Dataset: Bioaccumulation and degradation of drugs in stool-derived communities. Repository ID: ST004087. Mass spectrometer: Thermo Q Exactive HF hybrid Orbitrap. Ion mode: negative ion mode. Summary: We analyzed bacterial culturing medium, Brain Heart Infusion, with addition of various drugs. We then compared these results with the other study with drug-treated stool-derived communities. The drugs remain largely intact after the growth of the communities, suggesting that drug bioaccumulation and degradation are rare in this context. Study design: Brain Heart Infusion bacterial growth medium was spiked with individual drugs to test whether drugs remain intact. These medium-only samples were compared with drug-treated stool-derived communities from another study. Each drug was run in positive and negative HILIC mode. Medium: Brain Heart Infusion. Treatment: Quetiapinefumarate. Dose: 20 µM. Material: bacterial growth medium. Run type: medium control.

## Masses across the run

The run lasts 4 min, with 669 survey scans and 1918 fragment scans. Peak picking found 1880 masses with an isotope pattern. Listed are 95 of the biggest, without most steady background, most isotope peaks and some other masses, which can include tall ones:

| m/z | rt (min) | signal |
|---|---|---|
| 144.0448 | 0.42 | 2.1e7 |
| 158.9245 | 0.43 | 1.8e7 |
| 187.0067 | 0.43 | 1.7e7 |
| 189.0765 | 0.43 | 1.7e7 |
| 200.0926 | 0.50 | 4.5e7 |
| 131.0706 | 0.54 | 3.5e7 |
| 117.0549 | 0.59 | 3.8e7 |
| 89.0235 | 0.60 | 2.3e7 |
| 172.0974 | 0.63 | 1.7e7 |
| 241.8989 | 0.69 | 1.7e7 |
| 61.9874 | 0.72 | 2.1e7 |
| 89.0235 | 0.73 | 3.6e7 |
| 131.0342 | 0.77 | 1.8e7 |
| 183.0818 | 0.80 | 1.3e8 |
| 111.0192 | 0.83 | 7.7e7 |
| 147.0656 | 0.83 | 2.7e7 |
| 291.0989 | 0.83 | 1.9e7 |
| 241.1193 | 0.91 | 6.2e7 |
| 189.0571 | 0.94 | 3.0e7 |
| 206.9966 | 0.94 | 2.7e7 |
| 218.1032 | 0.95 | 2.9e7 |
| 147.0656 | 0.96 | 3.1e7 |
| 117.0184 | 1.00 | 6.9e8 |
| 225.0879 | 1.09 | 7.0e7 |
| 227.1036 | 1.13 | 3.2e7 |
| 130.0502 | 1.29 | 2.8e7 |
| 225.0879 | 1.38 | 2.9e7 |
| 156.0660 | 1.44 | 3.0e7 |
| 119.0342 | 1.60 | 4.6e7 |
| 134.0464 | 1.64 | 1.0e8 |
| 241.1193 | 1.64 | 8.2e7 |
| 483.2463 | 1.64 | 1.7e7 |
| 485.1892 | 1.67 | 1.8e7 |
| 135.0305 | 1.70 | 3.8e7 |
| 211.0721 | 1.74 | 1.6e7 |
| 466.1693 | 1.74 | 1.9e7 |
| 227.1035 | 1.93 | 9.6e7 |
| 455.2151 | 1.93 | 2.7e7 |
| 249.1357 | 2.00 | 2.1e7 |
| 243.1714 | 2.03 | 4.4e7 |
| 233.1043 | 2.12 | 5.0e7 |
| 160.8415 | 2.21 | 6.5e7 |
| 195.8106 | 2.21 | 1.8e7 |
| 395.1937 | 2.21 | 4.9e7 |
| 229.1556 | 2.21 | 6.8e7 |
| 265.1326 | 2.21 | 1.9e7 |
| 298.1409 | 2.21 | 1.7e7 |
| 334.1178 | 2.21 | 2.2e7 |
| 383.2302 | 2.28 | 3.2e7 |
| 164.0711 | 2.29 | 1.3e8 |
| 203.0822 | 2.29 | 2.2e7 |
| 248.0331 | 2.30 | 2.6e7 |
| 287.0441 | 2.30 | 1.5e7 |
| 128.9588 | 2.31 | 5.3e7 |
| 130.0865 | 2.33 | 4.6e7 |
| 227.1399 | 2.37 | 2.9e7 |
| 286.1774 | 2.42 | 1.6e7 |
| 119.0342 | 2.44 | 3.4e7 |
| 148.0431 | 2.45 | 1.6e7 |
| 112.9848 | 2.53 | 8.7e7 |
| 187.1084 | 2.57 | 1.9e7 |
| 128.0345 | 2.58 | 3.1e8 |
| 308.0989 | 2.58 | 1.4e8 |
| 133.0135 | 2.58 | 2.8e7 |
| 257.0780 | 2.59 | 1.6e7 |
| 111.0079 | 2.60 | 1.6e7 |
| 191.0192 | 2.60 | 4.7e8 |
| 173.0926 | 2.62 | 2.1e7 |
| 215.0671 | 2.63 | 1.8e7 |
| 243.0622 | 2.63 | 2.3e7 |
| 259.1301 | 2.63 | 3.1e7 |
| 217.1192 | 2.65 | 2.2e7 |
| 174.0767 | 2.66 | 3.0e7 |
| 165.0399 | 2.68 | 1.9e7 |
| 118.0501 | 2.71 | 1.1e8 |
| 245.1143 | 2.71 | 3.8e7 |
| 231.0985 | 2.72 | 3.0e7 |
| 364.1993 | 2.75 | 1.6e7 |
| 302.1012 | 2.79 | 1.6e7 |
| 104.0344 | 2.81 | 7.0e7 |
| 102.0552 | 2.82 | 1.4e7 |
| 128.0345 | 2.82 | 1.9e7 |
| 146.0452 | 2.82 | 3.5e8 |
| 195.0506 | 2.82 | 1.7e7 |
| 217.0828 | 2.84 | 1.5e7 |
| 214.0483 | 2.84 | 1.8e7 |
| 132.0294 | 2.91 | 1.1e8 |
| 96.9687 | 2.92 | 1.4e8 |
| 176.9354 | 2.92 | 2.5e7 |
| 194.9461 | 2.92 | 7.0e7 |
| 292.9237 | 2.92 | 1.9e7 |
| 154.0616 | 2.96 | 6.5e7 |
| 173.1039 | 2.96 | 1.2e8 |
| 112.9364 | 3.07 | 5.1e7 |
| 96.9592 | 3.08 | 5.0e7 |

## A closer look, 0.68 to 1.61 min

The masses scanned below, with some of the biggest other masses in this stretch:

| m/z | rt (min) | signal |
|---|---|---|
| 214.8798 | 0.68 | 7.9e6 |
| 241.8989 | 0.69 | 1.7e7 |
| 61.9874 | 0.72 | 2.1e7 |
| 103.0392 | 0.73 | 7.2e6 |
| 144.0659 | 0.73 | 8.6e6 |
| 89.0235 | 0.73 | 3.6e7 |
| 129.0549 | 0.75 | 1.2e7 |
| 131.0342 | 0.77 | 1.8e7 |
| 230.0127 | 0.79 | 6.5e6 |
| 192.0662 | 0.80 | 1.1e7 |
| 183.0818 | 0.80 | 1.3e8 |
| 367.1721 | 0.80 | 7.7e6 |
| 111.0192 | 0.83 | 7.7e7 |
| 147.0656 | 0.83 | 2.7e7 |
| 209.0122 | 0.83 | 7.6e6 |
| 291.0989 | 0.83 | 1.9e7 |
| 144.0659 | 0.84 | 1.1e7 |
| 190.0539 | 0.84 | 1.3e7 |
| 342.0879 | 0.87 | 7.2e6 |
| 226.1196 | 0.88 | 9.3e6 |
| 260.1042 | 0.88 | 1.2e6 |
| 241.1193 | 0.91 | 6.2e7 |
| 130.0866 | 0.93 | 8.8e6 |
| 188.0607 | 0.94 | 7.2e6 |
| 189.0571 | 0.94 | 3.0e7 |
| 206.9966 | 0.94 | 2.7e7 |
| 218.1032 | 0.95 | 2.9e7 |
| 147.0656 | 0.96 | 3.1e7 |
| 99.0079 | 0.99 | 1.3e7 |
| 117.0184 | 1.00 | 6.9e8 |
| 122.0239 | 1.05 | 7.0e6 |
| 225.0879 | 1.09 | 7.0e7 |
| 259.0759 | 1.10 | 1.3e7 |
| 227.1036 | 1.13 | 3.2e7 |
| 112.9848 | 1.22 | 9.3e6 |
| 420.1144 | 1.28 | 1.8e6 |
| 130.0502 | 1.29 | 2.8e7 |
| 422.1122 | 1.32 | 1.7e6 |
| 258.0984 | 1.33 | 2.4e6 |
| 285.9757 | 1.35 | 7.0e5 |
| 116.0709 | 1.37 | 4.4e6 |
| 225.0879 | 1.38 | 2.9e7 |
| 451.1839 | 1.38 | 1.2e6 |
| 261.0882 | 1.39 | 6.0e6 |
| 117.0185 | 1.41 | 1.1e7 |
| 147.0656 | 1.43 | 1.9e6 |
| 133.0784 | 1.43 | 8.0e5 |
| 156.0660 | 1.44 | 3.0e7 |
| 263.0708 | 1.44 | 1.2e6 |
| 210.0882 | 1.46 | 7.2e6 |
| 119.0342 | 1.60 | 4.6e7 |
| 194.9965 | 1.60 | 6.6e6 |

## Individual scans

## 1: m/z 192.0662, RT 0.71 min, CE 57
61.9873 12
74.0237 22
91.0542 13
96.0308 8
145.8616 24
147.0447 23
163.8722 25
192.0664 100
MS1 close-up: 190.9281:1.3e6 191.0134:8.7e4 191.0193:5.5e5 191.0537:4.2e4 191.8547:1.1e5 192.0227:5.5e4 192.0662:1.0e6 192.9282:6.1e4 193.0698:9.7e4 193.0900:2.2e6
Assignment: Composition C10H10NO3-; not identified further. Estimated probability 0.99. Class: Carboxylic acids and derivatives.
Assigned peaks:
  74.0237 C2H4NO2-
  91.0542 C7H7-
  147.0447 C9H7O2- loss of CH3NO
  192.0664 C10H10NO3- precursor

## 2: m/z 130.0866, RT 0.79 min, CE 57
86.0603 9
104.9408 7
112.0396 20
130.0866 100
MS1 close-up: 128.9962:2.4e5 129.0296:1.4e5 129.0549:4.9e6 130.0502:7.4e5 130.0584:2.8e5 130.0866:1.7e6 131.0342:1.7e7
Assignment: Tentative composition C6H12NO2-.

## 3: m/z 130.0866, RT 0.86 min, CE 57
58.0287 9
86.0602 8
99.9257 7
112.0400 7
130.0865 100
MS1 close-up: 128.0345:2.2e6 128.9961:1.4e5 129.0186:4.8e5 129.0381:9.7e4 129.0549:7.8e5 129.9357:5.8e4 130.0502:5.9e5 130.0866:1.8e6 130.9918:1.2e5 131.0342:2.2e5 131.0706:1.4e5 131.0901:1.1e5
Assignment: Ion C6H12NO2-, likely [M-H]- of C6H13NO2; structure open. Estimated probability 0.85.
Assigned peaks:
  58.0287 C2H4NO- loss of C4H8O
  86.0602 C4H8NO- loss of C2H4O
  130.0865 C6H12NO2- precursor

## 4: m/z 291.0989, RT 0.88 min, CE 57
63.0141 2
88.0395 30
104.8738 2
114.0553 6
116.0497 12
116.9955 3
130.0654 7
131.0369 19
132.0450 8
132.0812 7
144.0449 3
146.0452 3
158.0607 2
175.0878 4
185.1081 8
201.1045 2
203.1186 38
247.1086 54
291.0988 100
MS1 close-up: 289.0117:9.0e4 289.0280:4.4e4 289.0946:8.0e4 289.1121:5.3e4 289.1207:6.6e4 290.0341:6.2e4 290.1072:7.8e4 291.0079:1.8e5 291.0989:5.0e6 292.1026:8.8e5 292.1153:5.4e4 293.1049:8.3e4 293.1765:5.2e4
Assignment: Tentative composition C14H15N2O5-. Estimated probability 0.56.
Assigned peaks:
  88.0395 C3H6NO2-
  114.0553 C5H8NO2-
  116.0497 C8H6N-
  130.0654 C9H8N-
  132.0450 C8H6NO-
  132.0812 C9H10N-
  144.0449 C9H6NO-
  146.0452 C5H8NO4-
  158.0607 C10H8NO-
  175.0878 C10H11N2O-
  185.1081 C12H13N2-
  203.1186 C12H15N2O- loss of C2O4
  247.1086 C13H15N2O3- loss of CO2
  291.0988 C14H15N2O5- precursor

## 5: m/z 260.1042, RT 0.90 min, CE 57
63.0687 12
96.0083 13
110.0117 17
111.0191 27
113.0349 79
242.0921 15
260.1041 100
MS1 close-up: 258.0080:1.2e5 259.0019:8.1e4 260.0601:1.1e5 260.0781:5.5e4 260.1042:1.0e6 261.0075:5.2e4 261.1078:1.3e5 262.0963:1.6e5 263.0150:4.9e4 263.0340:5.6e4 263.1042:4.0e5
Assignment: Tentative composition C13H14N3O3-. Estimated probability 0.70.
Assigned peaks:
  96.0083 C4H2NO2-
  111.0191 C4H3N2O2-
  113.0349 C4H5N2O2-
  242.0921 C13H12N3O2- loss of H2O
  260.1041 C13H14N3O3- precursor

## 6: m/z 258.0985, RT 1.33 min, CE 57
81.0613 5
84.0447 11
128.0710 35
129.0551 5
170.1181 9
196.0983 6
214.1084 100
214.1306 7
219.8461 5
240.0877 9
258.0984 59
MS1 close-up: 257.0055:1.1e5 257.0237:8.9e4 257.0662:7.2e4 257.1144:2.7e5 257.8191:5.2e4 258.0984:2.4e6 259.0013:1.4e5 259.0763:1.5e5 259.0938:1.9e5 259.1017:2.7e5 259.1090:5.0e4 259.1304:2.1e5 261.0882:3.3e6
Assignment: Tentative composition C11H16NO6-. Estimated probability 0.52.
Chance of each structure for C11H17NO6 [M-H]-:
  2-(oxane-2-carbonylamino)pentanedioic acid, O=C(O)CCC(NC(=O)C1CCCCO1)C(=O)O 5%
  O=C(O)CCC(C(=O)O)N1CCCCC1C(=O)O (in silico) 4%
  2-[(2-methyloxolane-2-carbonyl)amino]pentanedioic acid, CC1(C(=O)NC(CCC(=O)O)C(=O)O)CCCO1 4%
  other 87%
Assigned peaks:
  84.0447 C4H6NO-
  128.0710 C6H10NO2-
  129.0551 C6H9O3-
  170.1181 C9H16NO2- loss of C2O4
  196.0983 C10H14NO3- loss of CH2O3
  214.1084 C10H16NO4- loss of CO2
  240.0877 C11H14NO5- loss of H2O
  258.0984 C11H16NO6- precursor

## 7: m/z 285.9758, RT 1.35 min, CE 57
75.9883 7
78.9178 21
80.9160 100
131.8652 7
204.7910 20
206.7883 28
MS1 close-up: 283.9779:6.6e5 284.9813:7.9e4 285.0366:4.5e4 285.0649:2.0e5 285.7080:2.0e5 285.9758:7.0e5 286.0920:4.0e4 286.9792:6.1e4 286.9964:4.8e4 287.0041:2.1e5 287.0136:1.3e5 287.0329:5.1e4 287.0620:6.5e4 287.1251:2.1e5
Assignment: Likely inorganic or metal-containing ion. Estimated probability 0.80.

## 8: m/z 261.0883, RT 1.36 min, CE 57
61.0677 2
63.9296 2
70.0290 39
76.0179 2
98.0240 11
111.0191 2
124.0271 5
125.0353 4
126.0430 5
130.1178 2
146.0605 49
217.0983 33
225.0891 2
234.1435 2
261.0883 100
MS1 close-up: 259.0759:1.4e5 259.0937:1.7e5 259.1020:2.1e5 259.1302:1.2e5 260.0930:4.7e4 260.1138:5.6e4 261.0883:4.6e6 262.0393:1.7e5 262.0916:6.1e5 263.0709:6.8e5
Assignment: Tentatively O=C(O)CC1NC(=O)C(Cc2ccccc2)NC1=O or a related isomer (C13H14N2O4, [M-H]-). Estimated probability 0.67. Class: Carboxylic acids and derivatives.
Assigned peaks:
  70.0290 C3H4NO-
  98.0240 C4H4NO2-
  111.0191 C4H3N2O2-
  125.0353 C5H5N2O2-
  146.0605 C9H8NO-
  217.0983 C12H13N2O2- loss of CO2
  261.0883 C13H13N2O4- precursor

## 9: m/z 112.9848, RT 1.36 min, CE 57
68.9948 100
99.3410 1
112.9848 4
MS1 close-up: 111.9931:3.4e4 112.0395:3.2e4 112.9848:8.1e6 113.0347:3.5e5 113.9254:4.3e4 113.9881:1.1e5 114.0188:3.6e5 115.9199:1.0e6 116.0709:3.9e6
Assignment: [M-H]- of C2HF3O2, probably Trifluoroacetic acid, O=C(O)C(F)(F)F. Estimated probability 0.77. Class: Carboxylic acids and derivatives. A better scan would help confirm this.
Chance of each structure for C2HF3O2 [M-H]-:
  Trifluoroacetic acid, O=C(O)C(F)(F)F 77%
  other 23%
Assigned peaks:
  68.9948 CF3- loss of CO2
  112.9848 C2F3O2- precursor

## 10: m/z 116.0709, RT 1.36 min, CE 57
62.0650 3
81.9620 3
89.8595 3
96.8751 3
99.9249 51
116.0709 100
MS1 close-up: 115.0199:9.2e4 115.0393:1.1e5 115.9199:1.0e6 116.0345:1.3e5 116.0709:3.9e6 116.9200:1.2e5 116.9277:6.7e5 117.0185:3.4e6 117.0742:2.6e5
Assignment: Tentative composition C5H10NO2-. May be an in-source fragment.

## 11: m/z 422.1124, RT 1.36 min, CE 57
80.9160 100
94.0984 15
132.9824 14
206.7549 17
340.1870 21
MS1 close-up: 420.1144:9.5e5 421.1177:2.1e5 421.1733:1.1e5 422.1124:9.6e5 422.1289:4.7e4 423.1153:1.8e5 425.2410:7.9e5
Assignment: Tentative composition C17H23BrN7O-. The selected precursor is its M+2 isotope peak.

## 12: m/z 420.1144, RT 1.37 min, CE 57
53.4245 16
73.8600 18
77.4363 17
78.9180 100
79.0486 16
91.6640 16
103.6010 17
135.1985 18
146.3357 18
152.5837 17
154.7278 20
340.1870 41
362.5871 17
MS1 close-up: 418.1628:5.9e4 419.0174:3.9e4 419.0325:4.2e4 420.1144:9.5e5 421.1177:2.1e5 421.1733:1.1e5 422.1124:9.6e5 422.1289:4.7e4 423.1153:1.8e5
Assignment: Tentative composition C17H23BrN7O-. Much of the strong signal is not assigned to this ion.

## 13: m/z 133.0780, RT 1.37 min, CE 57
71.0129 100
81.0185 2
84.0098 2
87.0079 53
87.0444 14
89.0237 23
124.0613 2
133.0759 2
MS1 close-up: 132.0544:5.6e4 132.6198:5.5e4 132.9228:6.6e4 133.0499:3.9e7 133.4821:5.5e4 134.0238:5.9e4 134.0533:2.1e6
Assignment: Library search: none. No formula scored well. The spectrum may be mixed.

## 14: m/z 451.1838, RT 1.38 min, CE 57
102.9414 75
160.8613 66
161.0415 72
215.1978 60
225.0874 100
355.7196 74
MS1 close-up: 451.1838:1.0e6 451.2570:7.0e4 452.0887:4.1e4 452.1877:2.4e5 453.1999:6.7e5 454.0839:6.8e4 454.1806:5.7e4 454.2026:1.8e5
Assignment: Composition C20H27N4O8-; not identified further. This ion alone may not settle the call. Much of the strong signal is not assigned to this ion.

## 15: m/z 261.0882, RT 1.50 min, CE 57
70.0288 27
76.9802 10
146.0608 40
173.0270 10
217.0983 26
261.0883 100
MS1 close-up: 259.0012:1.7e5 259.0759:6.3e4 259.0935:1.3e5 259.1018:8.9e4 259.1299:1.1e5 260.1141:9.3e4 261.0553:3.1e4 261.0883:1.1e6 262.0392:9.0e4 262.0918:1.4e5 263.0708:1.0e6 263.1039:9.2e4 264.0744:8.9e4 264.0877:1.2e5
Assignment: Tentative composition C13H13N2O4-. Estimated probability 0.58.
Chance of each structure for C13H14N2O4 [M-H]-:
  O=C(O)CC1NC(=O)C(Cc2ccccc2)NC1=O 48%
  other 52%
Assigned peaks:
  70.0288 C3H4NO-
  146.0608 C9H8NO-
  217.0983 C12H13N2O2- loss of CO2
  261.0883 C13H13N2O4- precursor

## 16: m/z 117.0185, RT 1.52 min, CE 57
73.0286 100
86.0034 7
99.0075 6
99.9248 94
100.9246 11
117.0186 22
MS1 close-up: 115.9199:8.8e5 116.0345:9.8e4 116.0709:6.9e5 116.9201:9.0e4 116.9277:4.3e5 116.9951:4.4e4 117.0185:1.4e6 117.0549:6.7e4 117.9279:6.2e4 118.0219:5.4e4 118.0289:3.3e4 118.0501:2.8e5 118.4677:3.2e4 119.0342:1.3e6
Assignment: [M-H]- of C4H6O4, probably Succinic acid, O=C(O)CCC(=O)O.

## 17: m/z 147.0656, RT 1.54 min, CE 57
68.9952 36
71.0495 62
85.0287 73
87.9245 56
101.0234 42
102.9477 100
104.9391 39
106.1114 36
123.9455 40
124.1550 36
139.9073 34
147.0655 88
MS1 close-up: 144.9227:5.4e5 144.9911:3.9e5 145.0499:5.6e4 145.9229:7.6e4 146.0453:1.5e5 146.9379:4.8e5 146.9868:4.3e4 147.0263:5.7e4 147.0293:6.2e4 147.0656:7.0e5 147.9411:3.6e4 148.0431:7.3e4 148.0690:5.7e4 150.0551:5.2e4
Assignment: Tentative composition C6H11O4-. Much of the strong signal is not assigned to this ion.

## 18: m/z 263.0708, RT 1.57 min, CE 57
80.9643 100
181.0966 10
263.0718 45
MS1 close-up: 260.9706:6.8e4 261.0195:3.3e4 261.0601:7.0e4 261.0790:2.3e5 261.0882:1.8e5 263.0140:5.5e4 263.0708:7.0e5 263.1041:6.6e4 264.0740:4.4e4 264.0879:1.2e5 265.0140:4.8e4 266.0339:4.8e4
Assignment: Ion C9H15N2O5S-, likely [M-H]- of C9H16N2O5S; structure open. Estimated probability 0.99. Class: Carboxylic acids and derivatives.
Assigned peaks:
  80.9643 HO3S-
  181.0966 C9H13N2O2- loss of H2O3S
  263.0718 C9H15N2O5S- precursor

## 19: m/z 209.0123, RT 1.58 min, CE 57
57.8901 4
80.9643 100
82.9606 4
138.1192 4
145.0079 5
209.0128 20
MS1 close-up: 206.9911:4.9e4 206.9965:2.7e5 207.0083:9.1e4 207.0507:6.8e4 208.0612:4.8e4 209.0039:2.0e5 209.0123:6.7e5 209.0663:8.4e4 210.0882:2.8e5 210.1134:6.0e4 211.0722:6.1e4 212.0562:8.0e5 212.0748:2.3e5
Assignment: Ion C6H9O6S-, likely [M-H]- of C6H10O6S; structure open. Estimated probability 0.70.
Assigned peaks:
  80.9643 HO3S-
  209.0128 C6H9O6S- precursor

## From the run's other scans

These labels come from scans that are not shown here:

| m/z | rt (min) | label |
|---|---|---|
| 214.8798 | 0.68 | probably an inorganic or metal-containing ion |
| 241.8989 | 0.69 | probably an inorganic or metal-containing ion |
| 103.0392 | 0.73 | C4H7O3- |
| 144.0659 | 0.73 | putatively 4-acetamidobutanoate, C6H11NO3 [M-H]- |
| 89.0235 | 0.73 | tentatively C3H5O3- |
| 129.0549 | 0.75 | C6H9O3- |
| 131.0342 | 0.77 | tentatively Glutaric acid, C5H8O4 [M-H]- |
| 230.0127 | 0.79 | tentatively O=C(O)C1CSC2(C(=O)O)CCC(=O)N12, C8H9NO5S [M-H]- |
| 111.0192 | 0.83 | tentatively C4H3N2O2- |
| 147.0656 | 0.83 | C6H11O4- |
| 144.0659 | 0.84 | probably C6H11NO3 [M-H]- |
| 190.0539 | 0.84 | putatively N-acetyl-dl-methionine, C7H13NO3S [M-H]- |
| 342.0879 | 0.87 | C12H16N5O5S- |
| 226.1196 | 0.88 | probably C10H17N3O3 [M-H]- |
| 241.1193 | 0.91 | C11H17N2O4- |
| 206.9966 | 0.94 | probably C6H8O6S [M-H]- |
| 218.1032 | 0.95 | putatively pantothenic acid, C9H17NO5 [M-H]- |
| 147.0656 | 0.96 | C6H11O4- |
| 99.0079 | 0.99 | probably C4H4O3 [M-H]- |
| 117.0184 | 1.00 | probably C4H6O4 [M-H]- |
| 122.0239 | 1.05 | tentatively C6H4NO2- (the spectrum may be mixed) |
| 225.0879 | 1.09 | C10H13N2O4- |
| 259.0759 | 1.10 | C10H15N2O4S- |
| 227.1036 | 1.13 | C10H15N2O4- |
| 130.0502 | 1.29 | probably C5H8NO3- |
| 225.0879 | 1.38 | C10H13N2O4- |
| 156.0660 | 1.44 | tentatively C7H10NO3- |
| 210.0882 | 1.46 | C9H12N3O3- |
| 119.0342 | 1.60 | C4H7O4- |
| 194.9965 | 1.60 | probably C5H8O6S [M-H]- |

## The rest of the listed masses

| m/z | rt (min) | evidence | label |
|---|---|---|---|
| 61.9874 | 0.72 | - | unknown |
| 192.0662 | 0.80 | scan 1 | C10H10NO3- |
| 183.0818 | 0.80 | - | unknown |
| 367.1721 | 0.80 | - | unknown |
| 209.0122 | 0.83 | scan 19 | probably C6H10O6S [M-H]- |
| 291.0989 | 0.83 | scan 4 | tentatively C14H15N2O5- |
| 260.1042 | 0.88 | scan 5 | tentatively C13H14N3O3- |
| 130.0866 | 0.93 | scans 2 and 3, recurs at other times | probably C6H13NO2 [M-H]- (perhaps background, or a peak's tail) |
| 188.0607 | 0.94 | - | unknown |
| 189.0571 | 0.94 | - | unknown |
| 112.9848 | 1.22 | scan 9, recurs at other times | likely Trifluoroacetic acid, C2HF3O2 [M-H]-, usually a lab contaminant (perhaps background, or a peak's tail) |
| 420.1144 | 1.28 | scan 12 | tentatively C17H23BrN7O- (the spectrum may be mixed) |
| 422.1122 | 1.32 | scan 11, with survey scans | probably an isotope peak of 420.1144 |
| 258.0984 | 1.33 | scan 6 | tentatively C11H16NO6- |
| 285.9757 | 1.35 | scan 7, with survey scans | probably an isotope peak of 283.9778 |
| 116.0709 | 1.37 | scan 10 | tentatively C5H10NO2- |
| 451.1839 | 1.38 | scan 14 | probably C20H27N4O8- (the spectrum may be mixed) |
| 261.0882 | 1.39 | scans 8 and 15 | tentatively O=C(O)CC1NC(=O)C(Cc2ccccc2)NC1=O or an isomer, C13H14N2O4 [M-H]- |
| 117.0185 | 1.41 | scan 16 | likely Succinic acid, C4H6O4 [M-H]- |
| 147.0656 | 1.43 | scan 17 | tentatively C6H11O4- (the spectrum may be mixed) |
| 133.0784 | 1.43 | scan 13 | unknown |
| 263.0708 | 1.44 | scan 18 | probably C9H16N2O5S [M-H]- |